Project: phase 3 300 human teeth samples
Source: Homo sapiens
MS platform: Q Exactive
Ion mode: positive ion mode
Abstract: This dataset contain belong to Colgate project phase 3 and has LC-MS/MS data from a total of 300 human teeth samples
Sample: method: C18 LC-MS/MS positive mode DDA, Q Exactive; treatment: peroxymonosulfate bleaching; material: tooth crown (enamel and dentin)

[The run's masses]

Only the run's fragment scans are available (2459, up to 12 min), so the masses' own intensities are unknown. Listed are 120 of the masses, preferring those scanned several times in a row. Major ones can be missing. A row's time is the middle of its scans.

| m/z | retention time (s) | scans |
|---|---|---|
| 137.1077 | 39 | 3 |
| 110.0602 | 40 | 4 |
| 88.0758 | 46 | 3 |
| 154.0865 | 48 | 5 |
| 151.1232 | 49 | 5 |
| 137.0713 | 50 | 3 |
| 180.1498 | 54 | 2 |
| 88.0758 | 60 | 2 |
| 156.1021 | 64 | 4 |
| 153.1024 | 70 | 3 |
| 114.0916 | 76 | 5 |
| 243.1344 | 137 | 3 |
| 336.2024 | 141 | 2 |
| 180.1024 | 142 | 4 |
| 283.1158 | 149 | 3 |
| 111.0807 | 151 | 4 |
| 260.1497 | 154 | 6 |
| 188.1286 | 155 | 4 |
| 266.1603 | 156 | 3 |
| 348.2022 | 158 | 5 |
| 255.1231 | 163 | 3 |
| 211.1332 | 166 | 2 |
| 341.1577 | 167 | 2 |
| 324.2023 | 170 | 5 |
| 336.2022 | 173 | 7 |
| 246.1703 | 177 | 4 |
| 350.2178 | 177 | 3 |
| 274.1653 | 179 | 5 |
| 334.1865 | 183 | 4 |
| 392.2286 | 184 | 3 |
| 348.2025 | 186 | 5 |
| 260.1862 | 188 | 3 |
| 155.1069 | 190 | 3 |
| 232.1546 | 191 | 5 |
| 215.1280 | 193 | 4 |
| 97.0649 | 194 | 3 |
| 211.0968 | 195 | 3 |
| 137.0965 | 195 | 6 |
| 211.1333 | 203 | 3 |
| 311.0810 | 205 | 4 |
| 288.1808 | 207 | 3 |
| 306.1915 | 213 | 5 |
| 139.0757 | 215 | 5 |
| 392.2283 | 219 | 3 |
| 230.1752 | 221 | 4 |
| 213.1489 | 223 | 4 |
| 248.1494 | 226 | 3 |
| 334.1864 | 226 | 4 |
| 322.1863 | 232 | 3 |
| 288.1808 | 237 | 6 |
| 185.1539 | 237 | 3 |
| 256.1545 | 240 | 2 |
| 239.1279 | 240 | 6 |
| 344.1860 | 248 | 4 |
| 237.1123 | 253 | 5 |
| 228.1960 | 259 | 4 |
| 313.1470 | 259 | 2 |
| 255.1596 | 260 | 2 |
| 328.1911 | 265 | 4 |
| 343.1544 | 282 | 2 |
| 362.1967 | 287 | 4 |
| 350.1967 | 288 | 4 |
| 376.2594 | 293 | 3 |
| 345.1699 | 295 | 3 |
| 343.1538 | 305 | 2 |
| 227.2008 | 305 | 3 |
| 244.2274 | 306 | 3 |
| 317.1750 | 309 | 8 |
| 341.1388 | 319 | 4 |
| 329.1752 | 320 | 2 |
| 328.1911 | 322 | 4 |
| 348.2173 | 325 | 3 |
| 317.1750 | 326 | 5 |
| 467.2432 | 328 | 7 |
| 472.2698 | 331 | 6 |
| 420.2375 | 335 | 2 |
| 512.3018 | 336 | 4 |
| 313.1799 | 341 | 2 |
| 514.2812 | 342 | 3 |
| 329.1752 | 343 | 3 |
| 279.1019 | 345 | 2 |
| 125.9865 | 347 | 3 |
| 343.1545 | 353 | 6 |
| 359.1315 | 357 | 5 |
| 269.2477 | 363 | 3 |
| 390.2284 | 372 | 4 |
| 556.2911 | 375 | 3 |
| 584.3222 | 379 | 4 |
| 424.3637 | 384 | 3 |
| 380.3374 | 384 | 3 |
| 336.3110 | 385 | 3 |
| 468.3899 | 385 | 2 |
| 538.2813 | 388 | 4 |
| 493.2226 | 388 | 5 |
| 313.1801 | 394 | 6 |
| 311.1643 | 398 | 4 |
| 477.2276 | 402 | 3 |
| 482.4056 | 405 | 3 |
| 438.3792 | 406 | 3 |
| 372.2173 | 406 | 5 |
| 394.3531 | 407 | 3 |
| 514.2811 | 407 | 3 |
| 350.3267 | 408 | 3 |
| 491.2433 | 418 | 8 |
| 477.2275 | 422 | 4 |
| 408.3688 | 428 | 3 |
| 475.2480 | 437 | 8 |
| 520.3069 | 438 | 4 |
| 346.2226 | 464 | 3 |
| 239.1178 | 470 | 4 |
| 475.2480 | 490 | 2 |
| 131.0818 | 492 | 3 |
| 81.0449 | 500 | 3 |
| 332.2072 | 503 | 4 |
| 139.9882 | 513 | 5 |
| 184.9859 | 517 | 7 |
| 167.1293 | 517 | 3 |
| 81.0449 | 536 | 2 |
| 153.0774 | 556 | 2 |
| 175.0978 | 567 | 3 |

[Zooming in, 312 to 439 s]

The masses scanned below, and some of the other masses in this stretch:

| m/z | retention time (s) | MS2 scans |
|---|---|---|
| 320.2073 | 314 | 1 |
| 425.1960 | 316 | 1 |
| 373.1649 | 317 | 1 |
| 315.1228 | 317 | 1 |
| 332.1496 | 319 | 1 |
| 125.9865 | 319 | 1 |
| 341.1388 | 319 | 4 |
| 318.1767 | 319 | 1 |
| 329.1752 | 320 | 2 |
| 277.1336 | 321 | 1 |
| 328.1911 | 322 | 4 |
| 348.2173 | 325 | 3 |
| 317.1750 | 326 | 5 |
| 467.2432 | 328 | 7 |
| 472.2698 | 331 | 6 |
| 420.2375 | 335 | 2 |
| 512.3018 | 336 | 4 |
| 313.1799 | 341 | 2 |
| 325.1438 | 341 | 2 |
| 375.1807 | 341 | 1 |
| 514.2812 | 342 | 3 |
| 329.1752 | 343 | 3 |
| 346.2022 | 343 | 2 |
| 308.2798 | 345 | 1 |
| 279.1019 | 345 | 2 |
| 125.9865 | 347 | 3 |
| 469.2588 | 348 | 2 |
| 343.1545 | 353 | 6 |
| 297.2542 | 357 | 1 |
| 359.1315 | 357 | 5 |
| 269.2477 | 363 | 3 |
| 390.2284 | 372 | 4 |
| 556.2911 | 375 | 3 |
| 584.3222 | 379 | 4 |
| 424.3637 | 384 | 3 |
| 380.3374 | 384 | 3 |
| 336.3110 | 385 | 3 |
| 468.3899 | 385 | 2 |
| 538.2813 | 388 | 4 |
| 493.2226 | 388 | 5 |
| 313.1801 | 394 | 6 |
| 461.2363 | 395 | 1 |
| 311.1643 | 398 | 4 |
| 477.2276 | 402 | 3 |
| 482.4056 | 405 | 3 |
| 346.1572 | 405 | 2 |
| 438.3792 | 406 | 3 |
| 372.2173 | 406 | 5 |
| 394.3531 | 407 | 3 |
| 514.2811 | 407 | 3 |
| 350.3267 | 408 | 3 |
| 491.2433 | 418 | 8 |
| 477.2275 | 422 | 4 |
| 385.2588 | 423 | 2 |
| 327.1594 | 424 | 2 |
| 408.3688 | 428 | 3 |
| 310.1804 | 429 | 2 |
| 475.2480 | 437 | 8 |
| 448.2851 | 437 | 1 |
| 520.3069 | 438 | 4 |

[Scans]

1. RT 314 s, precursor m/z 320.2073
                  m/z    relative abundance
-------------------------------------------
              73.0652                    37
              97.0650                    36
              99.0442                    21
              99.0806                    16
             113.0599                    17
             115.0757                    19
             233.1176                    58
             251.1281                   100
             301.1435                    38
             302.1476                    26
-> Ion formula probably C15H30NO6+.
Peaks:
  m/z 115.0757 C6H11O2+
  m/z 113.0599 C6H9O2+
  m/z 99.0806 C6H11O+
  m/z 99.0442 C5H7O2+
  m/z 97.0650 C6H9O+
  m/z 73.0652 C4H9O+

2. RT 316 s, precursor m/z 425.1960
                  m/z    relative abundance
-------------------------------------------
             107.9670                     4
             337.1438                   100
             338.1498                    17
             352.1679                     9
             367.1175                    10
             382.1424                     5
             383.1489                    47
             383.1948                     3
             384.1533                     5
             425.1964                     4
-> Ion formula probably C25H29O6+.
Peaks:
  m/z 425.1964 C25H29O6+ precursor
  m/z 383.1489 C22H23O6+ (loss of C3H6)
  m/z 367.1175 C21H19O6+ (loss of C4H10)
  m/z 337.1438 C21H21O4+ (loss of C4H8O2)

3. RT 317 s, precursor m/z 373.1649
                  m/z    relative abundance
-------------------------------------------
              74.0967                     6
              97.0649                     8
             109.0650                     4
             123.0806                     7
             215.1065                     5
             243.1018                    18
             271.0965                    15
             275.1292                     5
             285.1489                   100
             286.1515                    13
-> Ion formula probably C21H25O6+.
Peaks:
  m/z 285.1489 C18H21O3+ (loss of C3H4O3)
  m/z 275.1292 C16H19O4+ (loss of C5H6O2)
  m/z 271.0965 C16H15O4+
  m/z 243.1018 C15H15O3+
  m/z 215.1065 C14H15O2+
  m/z 97.0649 C6H9O+

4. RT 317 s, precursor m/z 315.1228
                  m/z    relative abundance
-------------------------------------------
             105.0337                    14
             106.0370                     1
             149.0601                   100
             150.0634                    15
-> [M+H]+ of C18H18O5; probably Diethylene glycol dibenzoate, O=C(OCCOCCOC(=O)c1ccccc1)c1ccccc1 or a near isomer.
Structure candidates for C18H18O5 [M+H]+, most likely first:
  Diethylene glycol dibenzoate, O=C(OCCOCCOC(=O)c1ccccc1)c1ccccc1, p=42%
  something else, p=58%
Peaks:
  m/z 149.0601 C9H9O2+
  m/z 105.0337 C7H5O+

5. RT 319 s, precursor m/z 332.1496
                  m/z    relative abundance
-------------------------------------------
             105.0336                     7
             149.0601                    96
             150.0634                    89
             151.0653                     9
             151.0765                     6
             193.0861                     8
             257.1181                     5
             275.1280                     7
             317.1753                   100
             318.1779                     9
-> Comes out with scan 4, and the two masses fit one molecule, C18H18O5, as [M+H]+ there and [M+NH4]+ here. So this ion is probably C18H22NO5+.

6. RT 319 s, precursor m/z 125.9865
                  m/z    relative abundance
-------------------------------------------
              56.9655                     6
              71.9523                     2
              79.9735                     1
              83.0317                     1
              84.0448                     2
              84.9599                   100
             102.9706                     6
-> Reads as calcium adduct ion (CaC3H4NO2+).

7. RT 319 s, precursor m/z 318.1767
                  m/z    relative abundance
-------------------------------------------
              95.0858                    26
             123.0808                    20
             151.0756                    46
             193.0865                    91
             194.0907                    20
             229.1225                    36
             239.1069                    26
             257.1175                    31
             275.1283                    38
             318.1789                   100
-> Reads as calcium adduct ion (CaC12H30N4OS+).

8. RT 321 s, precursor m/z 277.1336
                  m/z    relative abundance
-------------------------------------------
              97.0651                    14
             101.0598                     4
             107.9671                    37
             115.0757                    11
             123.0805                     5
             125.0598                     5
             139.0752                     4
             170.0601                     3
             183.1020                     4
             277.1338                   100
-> Fragments with one fitting formula: 115.0757 C6H11O2+, 97.0651 C6H9O+. Tentative formulas, best first: C10H21N4O3S+ 0.35. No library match.

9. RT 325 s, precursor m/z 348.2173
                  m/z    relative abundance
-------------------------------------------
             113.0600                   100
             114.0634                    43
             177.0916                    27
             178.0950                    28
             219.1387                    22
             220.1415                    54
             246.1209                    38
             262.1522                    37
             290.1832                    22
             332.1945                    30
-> Ion C20H30NO4+, likely [M+NH4]+ of C20H26O4; structure open. Much of the strong signal is not assigned to this ion.

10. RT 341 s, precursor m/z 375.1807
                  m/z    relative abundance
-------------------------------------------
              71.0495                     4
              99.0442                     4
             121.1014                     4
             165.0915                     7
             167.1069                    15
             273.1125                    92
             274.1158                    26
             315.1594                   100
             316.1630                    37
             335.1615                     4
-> Ion C21H27O6+, likely [M+H]+ of C21H26O6; structure open.
Peaks:
  m/z 315.1594 C19H23O4+ (loss of C2H4O2)
  m/z 273.1125 C16H17O4+
  m/z 167.1069 C10H15O2+
  m/z 165.0915 C10H13O2+
  m/z 99.0442 C5H7O2+

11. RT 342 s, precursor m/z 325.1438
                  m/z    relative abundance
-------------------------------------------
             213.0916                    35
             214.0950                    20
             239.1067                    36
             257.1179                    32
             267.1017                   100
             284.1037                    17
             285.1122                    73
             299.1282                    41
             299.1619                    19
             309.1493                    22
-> The ion is C20H21O4+.
Peaks:
  m/z 299.1282 C18H19O4+ (loss of C2H2)
  m/z 285.1122 C17H17O4+ (loss of C3H4)
  m/z 267.1017 C17H15O3+ (loss of C3H6O)
  m/z 257.1179 C16H17O3+ (loss of C4H4O)
  m/z 239.1067 C16H15O2+ (loss of C4H6O2)
  m/z 213.0916 C14H13O2+

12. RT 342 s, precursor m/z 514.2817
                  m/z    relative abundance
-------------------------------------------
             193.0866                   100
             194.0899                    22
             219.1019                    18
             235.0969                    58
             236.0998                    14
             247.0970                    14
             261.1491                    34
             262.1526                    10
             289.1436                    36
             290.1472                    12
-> Ion formula probably C29H40NO7+.
Peaks:
  m/z 289.1436 C17H21O4+
  m/z 261.1491 C16H21O3+
  m/z 247.0970 C14H15O4+
  m/z 235.0969 C13H15O4+
  m/z 219.1019 C13H15O3+
  m/z 193.0866 C11H13O3+

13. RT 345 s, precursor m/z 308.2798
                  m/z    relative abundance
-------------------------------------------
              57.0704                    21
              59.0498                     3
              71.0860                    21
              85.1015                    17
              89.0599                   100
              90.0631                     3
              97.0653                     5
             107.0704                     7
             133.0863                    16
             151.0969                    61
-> [M+NH4]+ of C16H34O4; a weak lead is 2-[2-(2-decoxyethoxy)ethoxy]ethanol, CCCCCCCCCCOCCOCCOCCO or something close to it. Likely class: Organooxygen compounds.
Structure candidates for C16H34O4 [M+NH4]+, most likely first:
  2-[2-(2-decoxyethoxy)ethoxy]ethanol, CCCCCCCCCCOCCOCCOCCO, p=39%
  2-[2-(2-decan-2-yloxyethoxy)ethoxy]ethanol, CCCCCCCCC(C)OCCOCCOCCO, p=18%
  something else, p=43%
Peaks:
  m/z 151.0969 C6H15O4+
  m/z 107.0704 C4H11O3+
  m/z 97.0653 C6H9O+
  m/z 85.1015 C6H13+
  m/z 71.0860 C5H11+
  m/z 57.0704 C4H9+

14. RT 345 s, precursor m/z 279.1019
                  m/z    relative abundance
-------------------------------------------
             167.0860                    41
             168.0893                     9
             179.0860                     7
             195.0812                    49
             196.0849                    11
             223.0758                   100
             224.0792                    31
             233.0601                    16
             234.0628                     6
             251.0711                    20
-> Ion C18H15O3+, likely [M+H]+ of C18H14O3; structure open.
Structure candidates for C18H14O3 [M+H]+, most likely first:
  2-ethoxy-3-phenylnaphthalene-1,4-dione, CCOC1=C(c2ccccc2)C(=O)c2ccccc2C1=O, p=34%
  2-ethoxy-6-phenylnaphthalene-1,4-dione, CCOC1=CC(=O)c2cc(-c3ccccc3)ccc2C1=O, p=12%
  2-(4-ethoxyphenyl)naphthalene-1,4-dione, CCOc1ccc(C2=CC(=O)c3ccccc3C2=O)cc1, p=5%
  2-ethoxy-5-phenylnaphthalene-1,4-dione, CCOC1=CC(=O)c2c(cccc2-c2ccccc2)C1=O, p=3%
  something else, p=46%
Peaks:
  m/z 251.0711 C16H11O3+ (loss of C2H4)
  m/z 233.0601 C16H9O2+ (loss of C2H6O)
  m/z 223.0758 C15H11O2+ (loss of C3H4O)
  m/z 195.0812 C14H11O+ (loss of C4H4O2)
  m/z 179.0860 C14H11+
  m/z 167.0860 C13H11+

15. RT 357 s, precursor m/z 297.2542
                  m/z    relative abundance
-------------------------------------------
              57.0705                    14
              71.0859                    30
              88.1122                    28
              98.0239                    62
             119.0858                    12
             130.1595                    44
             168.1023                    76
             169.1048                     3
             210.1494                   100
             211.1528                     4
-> Tentative formulas, best first: C17H33N2O2+ 0.82. Under C17H33N2O2+: peaks explained: 210.1494 C12H20NO2+, 168.1023 C9H14NO2+, 130.1595 C8H20N+, 119.0858 C9H11+, 98.0239 C4H4NO2+, 88.1122 C5H14N+, 71.0859 C5H11+, 57.0705 C4H9+. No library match.

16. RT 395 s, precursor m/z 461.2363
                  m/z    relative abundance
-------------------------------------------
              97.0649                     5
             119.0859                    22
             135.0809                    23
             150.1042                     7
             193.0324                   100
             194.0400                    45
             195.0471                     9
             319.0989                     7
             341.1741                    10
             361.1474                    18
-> Fragments with one fitting formula: 135.0809 C9H11O+, 119.0859 C9H11+, 97.0649 C6H9O+. Tentative formulas, best first: C26H37O5S+ 0.29. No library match.

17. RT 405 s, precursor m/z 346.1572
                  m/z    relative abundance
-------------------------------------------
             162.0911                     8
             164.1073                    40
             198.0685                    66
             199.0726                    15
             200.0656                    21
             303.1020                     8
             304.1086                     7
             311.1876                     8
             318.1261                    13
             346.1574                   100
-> Ion C20H25ClNO2+, likely [M+H]+ of C20H24ClNO2; structure open.
Structure candidates for C20H24ClNO2 [M+H]+, most likely first:
  CC1=CC(=O)C(C(C)C)=CC1=Nc1cc(C(C)C)c(O)c(Cl)c1C (in silico), p=11%
  something else, p=89%
Peaks:
  m/z 346.1574 C20H25ClNO2+ precursor
  m/z 318.1261 C18H21ClNO2+ (loss of C2H4)
  m/z 311.1876 C20H25NO2+•
  m/z 303.1020 C17H18ClNO2+•
  m/z 198.0685 C10H13ClNO+
  m/z 164.1073 C10H14NO+
  m/z 162.0911 C10H12NO+

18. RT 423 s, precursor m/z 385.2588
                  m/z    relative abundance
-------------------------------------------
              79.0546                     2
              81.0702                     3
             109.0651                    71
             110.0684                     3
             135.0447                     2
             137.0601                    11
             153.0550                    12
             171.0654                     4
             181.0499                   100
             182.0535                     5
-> Ion C21H37O6+, likely [M+H]+ of C21H36O6; structure open.
Structure candidates for C21H36O6 [M+H]+, most likely first:
  tributyl cyclohexane-1,2,3-tricarboxylate, CCCCOC(=O)C1CCCC(C(=O)OCCCC)C1C(=O)OCCCC, p=22%
  tributyl cyclohexane-1,2,4-tricarboxylate, CCCCOC(=O)C1CCC(C(=O)OCCCC)C(C(=O)OCCCC)C1, p=15%
  tris(2-methylpropyl) cyclohexane-1,2,3-tricarboxylate, CC(C)COC(=O)C1CCCC(C(=O)OCC(C)C)C1C(=O)OCC(C)C, p=9%
  tributyl cyclohexane-1,3,5-tricarboxylate, CCCCOC(=O)C1CC(C(=O)OCCCC)CC(C(=O)OCCCC)C1, p=6%
  tris(2-methylpropyl) cyclohexane-1,2,4-tricarboxylate, CC(C)COC(=O)C1CCC(C(=O)OCC(C)C)C(C(=O)OCC(C)C)C1, p=6%
  something else, p=42%
Peaks:
  m/z 181.0499 C9H9O4+
  m/z 171.0654 C8H11O4+
  m/z 153.0550 C8H9O3+
  m/z 137.0601 C8H9O2+
  m/z 109.0651 C7H9O+

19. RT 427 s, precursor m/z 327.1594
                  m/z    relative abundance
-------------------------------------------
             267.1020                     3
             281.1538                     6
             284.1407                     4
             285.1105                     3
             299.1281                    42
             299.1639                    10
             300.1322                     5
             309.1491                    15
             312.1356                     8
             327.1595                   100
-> The ion is C20H23O4+. May be an in-source fragment.
Peaks:
  m/z 327.1595 C20H23O4+ precursor
  m/z 312.1356 C19H20O4+•
  m/z 309.1491 C20H21O3+ (loss of H2O)
  m/z 299.1639 C19H23O3+ (loss of CO)
  m/z 299.1281 C18H19O4+ (loss of C2H4)
  m/z 281.1538 C19H21O2+ (loss of CH2O2)
  m/z 267.1020 C17H15O3+ (loss of C3H8O)

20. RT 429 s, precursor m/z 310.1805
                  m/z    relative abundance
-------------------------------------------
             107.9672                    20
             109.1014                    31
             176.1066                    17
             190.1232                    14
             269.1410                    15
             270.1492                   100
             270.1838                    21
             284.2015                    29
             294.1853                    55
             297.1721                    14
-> The ion is C20H24NO2+.
Peaks:
  m/z 297.1721 C19H23NO2+•
  m/z 270.1492 C17H20NO2+ (loss of C3H4)
  m/z 269.1410 C17H19NO2+•
  m/z 190.1232 C12H16NO+
  m/z 176.1066 C11H14NO+
  m/z 109.1014 C8H13+

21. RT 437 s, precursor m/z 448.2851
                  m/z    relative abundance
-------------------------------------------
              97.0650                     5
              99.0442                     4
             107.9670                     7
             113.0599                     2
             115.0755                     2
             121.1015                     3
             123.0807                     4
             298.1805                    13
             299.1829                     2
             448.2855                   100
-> Fragments with one fitting formula: 121.1015 C9H13+, 115.0755 C6H11O2+, 113.0599 C6H9O2+, 99.0442 C5H7O2+, 97.0650 C6H9O+. Formula: undetermined. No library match.

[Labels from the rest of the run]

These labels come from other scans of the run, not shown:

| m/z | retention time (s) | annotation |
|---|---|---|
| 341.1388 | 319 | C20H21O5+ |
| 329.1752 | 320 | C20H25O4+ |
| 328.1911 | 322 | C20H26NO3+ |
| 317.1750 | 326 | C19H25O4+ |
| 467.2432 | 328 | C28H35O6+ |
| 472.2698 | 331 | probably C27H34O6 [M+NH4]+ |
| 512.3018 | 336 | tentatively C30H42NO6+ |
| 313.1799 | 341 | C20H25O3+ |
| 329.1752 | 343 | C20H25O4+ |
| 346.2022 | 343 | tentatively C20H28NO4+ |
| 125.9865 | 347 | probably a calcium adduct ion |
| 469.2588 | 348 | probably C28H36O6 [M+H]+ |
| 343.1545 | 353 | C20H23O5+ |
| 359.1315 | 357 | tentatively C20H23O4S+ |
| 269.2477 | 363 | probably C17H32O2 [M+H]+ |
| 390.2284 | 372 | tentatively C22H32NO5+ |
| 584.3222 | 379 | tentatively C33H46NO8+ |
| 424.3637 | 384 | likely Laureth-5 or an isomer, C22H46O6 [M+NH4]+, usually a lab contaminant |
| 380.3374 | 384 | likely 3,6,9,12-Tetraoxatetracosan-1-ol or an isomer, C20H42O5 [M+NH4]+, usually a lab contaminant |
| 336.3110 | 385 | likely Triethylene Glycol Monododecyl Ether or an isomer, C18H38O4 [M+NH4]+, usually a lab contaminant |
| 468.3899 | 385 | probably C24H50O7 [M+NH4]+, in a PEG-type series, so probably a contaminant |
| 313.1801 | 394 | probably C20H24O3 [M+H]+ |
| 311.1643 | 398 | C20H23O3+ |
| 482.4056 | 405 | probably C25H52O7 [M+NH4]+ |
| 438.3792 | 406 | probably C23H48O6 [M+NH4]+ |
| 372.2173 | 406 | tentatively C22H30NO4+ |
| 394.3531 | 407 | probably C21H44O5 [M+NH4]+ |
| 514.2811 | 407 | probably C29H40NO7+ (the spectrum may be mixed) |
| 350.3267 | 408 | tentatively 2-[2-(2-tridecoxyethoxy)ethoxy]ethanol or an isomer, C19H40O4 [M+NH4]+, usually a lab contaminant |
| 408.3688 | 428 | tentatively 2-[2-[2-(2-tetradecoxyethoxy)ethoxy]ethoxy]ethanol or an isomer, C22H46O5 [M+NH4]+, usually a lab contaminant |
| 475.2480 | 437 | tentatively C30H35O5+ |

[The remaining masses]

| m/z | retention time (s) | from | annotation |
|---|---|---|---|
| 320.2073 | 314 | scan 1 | tentatively C15H30NO6+ |
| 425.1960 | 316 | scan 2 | tentatively C25H29O6+ |
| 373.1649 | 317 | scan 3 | tentatively C21H25O6+ |
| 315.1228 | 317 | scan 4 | likely Diethylene glycol dibenzoate or an isomer, C18H18O5 [M+H]+, usually a lab contaminant |
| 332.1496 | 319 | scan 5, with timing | probably [M+NH4]+ of the molecule that gives 315.1228 (likely Diethylene glycol dibenzoate or an isomer), usually a lab contaminant |
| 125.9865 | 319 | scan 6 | probably a calcium adduct ion |
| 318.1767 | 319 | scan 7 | probably a calcium adduct ion |
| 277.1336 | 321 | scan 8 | unassigned |
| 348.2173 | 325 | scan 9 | probably C20H26O4 [M+NH4]+ (the spectrum may be mixed) |
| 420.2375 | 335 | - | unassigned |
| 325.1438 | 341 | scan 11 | C20H21O4+ |
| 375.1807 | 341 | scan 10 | probably C21H26O6 [M+H]+ |
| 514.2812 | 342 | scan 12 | tentatively C29H40NO7+ |
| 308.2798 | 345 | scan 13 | tentatively 2-[2-(2-decoxyethoxy)ethoxy]ethanol or an isomer, C16H34O4 [M+NH4]+, usually a lab contaminant |
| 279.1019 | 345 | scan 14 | probably C18H14O3 [M+H]+ |
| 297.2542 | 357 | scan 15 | unassigned |
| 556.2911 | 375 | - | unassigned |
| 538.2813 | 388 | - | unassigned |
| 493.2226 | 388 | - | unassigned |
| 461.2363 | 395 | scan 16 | unassigned |
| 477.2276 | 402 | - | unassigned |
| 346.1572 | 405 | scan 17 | probably C20H24ClNO2 [M+H]+ |
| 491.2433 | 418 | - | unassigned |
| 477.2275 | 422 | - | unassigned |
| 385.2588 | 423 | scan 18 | probably C21H36O6 [M+H]+ |
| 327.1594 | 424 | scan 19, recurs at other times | C20H23O4+ (perhaps background, or a peak's tail) |
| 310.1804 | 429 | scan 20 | C20H24NO2+ |
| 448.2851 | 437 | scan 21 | unassigned |
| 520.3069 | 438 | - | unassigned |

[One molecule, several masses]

- At 317 s, 2 masses probably come from one molecule, likely Diethylene glycol dibenzoate or an isomer (C18H18O5), usually a lab contaminant: 315.1228 [M+H]+ and 332.1496 [M+NH4]+.